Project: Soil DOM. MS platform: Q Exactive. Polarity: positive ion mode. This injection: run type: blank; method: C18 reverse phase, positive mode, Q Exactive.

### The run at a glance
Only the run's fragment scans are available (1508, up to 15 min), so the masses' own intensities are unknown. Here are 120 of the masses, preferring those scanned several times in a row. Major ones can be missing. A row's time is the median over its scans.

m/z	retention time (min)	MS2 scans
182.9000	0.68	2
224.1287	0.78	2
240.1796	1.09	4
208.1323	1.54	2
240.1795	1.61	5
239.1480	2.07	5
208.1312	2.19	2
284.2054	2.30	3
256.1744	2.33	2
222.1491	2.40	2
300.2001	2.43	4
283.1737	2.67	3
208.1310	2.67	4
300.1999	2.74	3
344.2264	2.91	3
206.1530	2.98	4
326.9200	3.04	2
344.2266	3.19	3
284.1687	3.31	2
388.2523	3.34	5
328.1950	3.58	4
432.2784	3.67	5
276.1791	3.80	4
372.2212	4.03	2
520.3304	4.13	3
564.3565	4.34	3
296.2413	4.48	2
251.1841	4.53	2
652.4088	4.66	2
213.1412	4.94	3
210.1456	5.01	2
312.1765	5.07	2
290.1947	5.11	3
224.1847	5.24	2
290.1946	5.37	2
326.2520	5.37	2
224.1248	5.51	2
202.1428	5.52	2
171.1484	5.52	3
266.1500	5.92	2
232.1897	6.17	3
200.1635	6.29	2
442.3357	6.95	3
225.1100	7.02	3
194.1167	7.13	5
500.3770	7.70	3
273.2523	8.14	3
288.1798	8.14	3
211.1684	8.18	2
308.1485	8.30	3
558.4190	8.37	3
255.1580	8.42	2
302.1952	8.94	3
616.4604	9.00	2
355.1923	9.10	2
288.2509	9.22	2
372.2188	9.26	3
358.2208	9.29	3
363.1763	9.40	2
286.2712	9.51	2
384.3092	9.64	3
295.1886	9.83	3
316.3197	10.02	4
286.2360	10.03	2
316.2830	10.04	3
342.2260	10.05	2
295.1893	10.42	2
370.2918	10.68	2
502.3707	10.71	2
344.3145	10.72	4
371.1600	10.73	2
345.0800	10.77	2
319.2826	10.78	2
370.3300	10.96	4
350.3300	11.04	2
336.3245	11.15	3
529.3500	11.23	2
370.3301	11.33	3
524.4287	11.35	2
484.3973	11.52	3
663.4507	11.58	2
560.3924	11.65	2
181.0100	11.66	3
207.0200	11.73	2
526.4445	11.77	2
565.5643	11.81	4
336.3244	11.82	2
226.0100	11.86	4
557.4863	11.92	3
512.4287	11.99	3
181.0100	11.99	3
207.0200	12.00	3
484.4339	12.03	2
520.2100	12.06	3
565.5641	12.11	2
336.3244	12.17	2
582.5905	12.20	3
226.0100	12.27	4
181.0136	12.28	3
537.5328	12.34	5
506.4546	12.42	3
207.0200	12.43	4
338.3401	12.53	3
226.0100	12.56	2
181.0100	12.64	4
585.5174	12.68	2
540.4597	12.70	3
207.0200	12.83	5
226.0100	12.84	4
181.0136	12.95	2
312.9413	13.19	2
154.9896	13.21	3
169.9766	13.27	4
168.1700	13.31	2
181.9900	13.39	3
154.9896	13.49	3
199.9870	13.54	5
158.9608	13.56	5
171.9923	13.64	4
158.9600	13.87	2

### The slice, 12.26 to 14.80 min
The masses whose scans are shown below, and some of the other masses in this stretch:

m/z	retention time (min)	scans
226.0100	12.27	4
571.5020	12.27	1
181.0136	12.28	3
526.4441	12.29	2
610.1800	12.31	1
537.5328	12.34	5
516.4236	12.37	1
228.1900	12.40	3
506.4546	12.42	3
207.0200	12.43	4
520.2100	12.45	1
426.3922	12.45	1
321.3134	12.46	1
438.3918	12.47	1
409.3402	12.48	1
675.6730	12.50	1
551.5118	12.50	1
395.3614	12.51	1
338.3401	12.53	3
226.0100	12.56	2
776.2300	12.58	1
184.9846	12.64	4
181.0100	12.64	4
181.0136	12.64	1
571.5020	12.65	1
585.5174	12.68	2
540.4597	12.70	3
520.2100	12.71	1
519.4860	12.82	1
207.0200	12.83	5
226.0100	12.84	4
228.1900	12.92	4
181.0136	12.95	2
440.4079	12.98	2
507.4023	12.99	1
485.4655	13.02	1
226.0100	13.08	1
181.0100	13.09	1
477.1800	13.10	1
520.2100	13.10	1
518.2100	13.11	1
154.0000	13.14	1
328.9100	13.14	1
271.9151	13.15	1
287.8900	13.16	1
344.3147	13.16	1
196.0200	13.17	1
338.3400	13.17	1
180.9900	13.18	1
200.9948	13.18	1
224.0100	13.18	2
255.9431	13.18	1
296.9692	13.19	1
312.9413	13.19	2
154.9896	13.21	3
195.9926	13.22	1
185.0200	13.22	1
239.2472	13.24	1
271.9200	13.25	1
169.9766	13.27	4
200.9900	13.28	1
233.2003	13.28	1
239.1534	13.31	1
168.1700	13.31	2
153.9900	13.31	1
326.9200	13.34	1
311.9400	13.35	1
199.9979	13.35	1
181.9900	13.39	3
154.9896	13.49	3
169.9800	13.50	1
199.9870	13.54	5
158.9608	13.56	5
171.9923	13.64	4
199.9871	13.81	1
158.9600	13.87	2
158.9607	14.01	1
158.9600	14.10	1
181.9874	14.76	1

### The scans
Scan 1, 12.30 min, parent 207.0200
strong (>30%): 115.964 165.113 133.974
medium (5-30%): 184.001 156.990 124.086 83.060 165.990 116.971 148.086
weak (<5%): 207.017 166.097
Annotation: Unassigned.

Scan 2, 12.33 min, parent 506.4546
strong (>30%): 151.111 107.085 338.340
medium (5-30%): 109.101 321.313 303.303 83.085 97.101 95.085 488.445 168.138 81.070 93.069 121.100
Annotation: Fragments: 338.340 C22H44NO+, 151.111 C10H15O+, 107.085 C8H11+. The ion is C32H60NO3+.

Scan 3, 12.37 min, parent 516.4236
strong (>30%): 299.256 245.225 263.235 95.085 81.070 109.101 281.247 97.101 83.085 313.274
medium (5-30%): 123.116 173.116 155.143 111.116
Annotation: Fragment formulas: 299.256 C18H35O3+, 263.235 C18H31O+, 245.225 C18H29+, 95.085 C7H11+. Likely formula C29H54O6 ([M+NH4]+, ion C29H58NO6+).

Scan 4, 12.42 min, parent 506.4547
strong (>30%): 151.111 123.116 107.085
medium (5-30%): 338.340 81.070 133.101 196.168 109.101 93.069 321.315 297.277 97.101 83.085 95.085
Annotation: Fragment formulas: 151.111 C10H15O+, 123.116 C9H15+. The ion is C32H60NO3+.

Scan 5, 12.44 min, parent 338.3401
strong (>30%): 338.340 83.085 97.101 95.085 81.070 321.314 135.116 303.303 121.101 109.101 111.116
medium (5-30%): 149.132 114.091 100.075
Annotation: Peaks explained: 97.101 C7H13+, 95.085 C7H11+, 83.085 C6H11+, 81.070 C6H9+. The ion is C22H44NO+. Possibly formed in the source.

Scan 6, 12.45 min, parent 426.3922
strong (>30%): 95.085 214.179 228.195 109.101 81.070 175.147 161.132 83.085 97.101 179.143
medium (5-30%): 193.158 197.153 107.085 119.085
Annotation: Fragments: 214.179 C12H24NO2+, 95.085 C7H11+. C26H52NO3+ fits the precursor's mass; [M+H]+ of C26H51NO3. Structure not assigned.

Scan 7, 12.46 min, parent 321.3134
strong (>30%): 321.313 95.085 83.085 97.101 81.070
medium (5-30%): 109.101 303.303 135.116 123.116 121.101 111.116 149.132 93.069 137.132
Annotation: Fragment formulas: 95.085 C7H11+, 83.085 C6H11+. The ion is C22H41O+. Possibly formed in the source.

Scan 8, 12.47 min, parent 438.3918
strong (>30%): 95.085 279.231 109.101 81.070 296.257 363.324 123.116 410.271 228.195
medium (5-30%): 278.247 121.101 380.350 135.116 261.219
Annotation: Fragment formulas: 279.231 C18H31O2+, 95.085 C7H11+. Best ion formula, uncertain: C27H52NO3+.

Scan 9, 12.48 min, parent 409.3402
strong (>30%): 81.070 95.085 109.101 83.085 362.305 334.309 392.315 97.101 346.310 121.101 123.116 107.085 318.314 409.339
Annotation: Assigned product ions: 109.101 C8H13+, 95.085 C7H11+, 81.070 C6H9+. The ion is C24H45N2O3+.

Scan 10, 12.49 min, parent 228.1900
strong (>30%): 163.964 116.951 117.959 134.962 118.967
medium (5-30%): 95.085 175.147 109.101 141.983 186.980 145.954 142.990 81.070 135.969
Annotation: No annotation.

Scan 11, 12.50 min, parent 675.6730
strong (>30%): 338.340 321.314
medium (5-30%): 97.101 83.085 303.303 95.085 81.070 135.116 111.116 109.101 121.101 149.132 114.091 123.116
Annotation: Fragment formulas: 338.340 C22H44NO+, 321.314 C22H41O+. The ion is C44H87N2O2+.

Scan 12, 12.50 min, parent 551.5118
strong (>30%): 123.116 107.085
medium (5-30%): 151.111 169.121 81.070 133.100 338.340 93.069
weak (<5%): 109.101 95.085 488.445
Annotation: Peaks explained: 123.116 C9H15+, 107.085 C8H11+. Formula only (level 4): C34H66N2O3, [M+H]+.

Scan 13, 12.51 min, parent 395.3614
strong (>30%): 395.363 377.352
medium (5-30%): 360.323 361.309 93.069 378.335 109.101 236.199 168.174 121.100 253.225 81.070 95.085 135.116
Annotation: Precursor loses NH3 to 378.335. Fragments: 378.335 C24H44NO2+, 236.199 C15H26NO+, 109.101 C8H13+, 93.069 C7H9+. The ion is C24H47N2O2+.

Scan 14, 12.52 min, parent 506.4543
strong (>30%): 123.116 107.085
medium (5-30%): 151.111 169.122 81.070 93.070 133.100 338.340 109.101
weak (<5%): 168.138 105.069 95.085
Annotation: Peaks explained: 123.116 C9H15+, 107.085 C8H11+. The ion is C32H60NO3+.

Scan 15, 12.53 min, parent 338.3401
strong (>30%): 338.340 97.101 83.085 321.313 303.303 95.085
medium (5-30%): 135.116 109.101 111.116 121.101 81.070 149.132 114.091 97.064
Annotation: Fragment formulas: 321.313 C22H41O+, 303.303 C22H39+, 135.116 C10H15+, 97.101 C7H13+, 95.085 C7H11+, 83.085 C6H11+. The ion is C22H44NO+. Likely class: Fatty Acyls. Possibly formed in the source.

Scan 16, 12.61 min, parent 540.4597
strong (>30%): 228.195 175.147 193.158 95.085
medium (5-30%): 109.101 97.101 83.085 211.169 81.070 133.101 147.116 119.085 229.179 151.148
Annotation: Peaks explained: 228.195 C13H26NO2+, 193.158 C13H21O+, 175.147 C13H19+, 95.085 C7H11+. Best ion formula, uncertain: C32H62NO5+.

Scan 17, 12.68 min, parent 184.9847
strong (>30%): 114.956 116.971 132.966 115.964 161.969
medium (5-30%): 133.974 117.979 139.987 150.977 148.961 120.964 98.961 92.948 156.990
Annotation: Likely inorganic or metal-containing ion.

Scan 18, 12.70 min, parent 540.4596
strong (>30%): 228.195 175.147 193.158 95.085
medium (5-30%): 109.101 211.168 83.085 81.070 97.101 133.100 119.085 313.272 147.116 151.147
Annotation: Peaks explained: 228.195 C13H26NO2+, 175.147 C13H19+. Best ion formula, uncertain: C32H62NO5+.

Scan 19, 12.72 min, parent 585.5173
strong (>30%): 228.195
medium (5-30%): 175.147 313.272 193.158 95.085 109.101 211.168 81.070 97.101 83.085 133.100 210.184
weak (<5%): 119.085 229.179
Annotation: Formula candidates: C34H69N2O5+, score 0.81. Under C34H69N2O5+: assigned product ions: 313.272 C19H37O3+, 228.195 C13H26NO2+, 193.158 C13H21O+, 175.147 C13H19+, 109.101 C8H13+, 95.085 C7H11+.

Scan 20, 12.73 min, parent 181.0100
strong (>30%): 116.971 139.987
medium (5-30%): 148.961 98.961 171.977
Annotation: Likely inorganic or metal-containing ion.

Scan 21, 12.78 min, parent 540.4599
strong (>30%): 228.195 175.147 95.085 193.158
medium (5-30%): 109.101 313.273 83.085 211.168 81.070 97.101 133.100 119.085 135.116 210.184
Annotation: Best ion formula, uncertain: C32H62NO5+.

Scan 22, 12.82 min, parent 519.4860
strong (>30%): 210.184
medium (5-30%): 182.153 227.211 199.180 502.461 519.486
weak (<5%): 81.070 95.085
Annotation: Assigned product ions: 227.211 C13H27N2O+, 210.184 C13H24NO+, 199.180 C11H23N2O+, 182.153 C11H20NO+. The ion is C33H63N2O2+.

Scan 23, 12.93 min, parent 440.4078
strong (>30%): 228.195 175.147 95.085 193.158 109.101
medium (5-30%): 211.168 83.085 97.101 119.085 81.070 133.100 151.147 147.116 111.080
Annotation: Fragment formulas: 228.195 C13H26NO2+, 175.147 C13H19+. Level 4: C27H53NO3 | [M+H]+.

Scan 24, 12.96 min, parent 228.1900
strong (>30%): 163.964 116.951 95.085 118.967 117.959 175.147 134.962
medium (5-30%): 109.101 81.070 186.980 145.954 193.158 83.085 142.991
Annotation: No confident match or formula.

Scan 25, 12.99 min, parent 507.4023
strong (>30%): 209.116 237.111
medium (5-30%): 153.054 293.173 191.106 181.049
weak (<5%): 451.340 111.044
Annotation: Assigned ions: 293.173 C17H25O4+, 237.111 C13H17O4+, 209.116 C12H17O3+, 153.054 C8H9O3+. Likely formula C31H54O5 ([M+H]+, ion C31H55O5+).

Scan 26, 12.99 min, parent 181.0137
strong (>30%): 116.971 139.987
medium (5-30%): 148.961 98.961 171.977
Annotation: Likely inorganic or metal-containing ion.

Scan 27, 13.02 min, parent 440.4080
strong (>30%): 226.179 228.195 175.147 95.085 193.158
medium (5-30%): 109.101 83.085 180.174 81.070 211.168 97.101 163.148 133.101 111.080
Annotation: Assigned product ions: 228.195 C13H26NO2+, 226.179 C13H24NO2+. C27H54NO3+ fits the precursor's mass; [M+H]+ of C27H53NO3. Structure not assigned.

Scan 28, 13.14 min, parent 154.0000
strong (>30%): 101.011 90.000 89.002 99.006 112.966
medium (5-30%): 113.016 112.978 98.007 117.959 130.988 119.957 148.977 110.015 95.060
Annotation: Not annotated.

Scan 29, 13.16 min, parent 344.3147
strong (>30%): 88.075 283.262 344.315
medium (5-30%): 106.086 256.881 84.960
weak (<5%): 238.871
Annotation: Assigned ions: 283.262 C18H35O2+, 106.086 C4H12NO2+, 88.075 C4H10NO+. [M+H]+ of C20H41NO3; a weak lead is N,N-bis(2-hydroxyethyl)hexadecanamide, CCCCCCCCCCCCCCCC(=O)N(CCO)CCO or something close to it.

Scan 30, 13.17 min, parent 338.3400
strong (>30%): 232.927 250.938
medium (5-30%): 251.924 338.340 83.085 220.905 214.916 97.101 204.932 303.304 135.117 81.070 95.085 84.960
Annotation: The ion is C22H44NO+. This scan alone may not settle the call. Some main peaks are unassigned, so the spectrum may be mixed.

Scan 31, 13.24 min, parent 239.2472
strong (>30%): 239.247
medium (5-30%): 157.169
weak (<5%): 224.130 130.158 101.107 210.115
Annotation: Assigned ions: 157.169 C9H21N2+, 130.158 C8H20N+, 101.107 C5H13N2+. Likely formula C15H30N2 ([M+H]+, ion C15H31N2+).
Structure candidates for C15H30N2 [M+H]+, most likely first:
- CCCCN(C=NC1CCCCC1)CCCC (in silico): 0.18
- something else: 0.82

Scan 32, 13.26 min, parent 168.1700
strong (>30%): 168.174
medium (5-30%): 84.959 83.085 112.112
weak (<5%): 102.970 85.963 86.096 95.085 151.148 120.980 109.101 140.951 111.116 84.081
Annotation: Unassigned.

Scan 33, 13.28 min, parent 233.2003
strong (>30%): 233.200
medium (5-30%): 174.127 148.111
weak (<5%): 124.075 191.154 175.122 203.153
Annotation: Likely formula C15H24N2 ([M+H]+, ion C15H25N2+).

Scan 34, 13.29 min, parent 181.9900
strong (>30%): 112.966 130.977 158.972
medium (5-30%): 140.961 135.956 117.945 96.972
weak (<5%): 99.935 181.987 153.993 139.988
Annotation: Likely inorganic or metal-containing ion.

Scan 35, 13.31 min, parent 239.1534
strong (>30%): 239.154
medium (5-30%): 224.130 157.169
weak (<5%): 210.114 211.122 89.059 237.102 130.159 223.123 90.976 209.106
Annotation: Assigned product ions: 211.122 C14H15N2+, 209.106 C14H13N2+. The ion is C16H19N2+.

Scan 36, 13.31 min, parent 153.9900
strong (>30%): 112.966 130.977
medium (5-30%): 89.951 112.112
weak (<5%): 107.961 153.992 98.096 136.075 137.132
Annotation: Likely inorganic or metal-containing ion.

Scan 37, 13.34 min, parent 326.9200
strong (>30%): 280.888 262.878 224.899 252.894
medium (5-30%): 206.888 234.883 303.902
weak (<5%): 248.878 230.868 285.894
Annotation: Likely inorganic or metal-containing ion.

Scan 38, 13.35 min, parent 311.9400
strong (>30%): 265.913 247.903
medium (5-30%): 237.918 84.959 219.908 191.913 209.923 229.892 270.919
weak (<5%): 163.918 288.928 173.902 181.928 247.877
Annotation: Likely inorganic or metal-containing ion.

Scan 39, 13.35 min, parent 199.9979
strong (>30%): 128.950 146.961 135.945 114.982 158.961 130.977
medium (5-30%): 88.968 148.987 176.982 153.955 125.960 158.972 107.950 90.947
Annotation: Likely inorganic or metal-containing ion.

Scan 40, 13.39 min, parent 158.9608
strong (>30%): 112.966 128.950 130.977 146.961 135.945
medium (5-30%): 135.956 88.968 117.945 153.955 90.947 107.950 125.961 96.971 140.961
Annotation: Likely inorganic or metal-containing ion.

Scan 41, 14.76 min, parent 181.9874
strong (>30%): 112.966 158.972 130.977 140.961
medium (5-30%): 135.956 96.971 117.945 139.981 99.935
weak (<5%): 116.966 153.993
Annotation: Likely inorganic or metal-containing ion.

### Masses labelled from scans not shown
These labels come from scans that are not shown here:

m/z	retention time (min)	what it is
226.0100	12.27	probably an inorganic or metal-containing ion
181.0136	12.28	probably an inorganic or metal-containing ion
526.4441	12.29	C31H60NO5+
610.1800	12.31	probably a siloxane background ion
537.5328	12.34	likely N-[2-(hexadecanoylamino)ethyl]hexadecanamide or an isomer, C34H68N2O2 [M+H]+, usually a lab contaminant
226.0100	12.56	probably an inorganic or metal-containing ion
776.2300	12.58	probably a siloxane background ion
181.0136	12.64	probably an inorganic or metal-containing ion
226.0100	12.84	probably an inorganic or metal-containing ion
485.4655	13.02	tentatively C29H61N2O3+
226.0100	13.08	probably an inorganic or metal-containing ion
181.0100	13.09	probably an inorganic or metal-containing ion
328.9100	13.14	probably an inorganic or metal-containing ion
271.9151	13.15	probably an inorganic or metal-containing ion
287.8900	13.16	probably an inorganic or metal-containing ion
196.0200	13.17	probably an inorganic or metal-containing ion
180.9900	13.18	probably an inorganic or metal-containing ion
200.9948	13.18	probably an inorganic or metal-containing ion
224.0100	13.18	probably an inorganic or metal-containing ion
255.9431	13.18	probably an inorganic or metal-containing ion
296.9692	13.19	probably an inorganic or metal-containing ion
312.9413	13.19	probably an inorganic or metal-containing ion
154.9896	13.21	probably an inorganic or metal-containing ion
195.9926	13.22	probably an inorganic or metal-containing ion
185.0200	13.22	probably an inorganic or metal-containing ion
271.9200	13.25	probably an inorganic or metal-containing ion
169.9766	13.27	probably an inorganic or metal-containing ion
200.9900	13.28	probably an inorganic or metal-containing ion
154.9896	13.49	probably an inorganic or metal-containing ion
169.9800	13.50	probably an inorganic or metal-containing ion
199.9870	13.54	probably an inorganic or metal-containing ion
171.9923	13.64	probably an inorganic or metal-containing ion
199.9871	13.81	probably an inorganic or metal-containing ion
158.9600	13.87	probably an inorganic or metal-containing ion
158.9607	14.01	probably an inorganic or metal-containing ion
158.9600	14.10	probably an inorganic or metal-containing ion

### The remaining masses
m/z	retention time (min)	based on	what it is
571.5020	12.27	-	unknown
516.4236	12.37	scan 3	probably C29H54O6 [M+NH4]+
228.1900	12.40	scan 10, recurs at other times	unknown (perhaps background, or a peak's tail)
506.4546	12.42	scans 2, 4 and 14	C32H60NO3+
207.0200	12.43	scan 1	unknown
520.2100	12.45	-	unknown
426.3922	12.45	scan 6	probably C26H51NO3 [M+H]+
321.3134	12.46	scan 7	C22H41O+
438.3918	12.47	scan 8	tentatively C27H52NO3+
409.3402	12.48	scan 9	C24H45N2O3+
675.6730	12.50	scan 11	C44H87N2O2+
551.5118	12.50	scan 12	probably C34H66N2O3 [M+H]+
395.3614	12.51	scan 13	probably C24H47N2O2+
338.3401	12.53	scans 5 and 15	C22H44NO+
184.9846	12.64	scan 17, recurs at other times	probably an inorganic or metal-containing ion (perhaps background, or a peak's tail)
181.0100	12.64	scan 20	probably an inorganic or metal-containing ion
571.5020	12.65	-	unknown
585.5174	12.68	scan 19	unknown
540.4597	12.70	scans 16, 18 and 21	tentatively C32H62NO5+
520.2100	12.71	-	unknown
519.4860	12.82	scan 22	C33H63N2O2+
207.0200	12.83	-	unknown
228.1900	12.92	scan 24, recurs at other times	unknown (perhaps background, or a peak's tail)
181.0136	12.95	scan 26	probably an inorganic or metal-containing ion
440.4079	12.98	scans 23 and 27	probably C27H53NO3 [M+H]+
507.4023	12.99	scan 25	probably C31H54O5 [M+H]+
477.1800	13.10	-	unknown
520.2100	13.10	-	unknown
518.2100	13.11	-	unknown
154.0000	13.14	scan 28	unknown
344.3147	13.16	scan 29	tentatively N,N-bis(2-hydroxyethyl)hexadecanamide or an isomer, C20H41NO3 [M+H]+, usually a lab contaminant
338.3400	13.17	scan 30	probably C22H44NO+ (the spectrum may be mixed)
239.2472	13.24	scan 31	probably C15H30N2 [M+H]+
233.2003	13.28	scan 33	probably C15H24N2 [M+H]+
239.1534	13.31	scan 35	C16H19N2+
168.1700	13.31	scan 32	unknown
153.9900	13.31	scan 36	probably an inorganic or metal-containing ion
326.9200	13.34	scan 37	probably an inorganic or metal-containing ion
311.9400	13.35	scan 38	probably an inorganic or metal-containing ion
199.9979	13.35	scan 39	probably an inorganic or metal-containing ion
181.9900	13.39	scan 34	probably an inorganic or metal-containing ion
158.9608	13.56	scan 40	probably an inorganic or metal-containing ion
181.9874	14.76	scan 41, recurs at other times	probably an inorganic or metal-containing ion (perhaps background, or a peak's tail)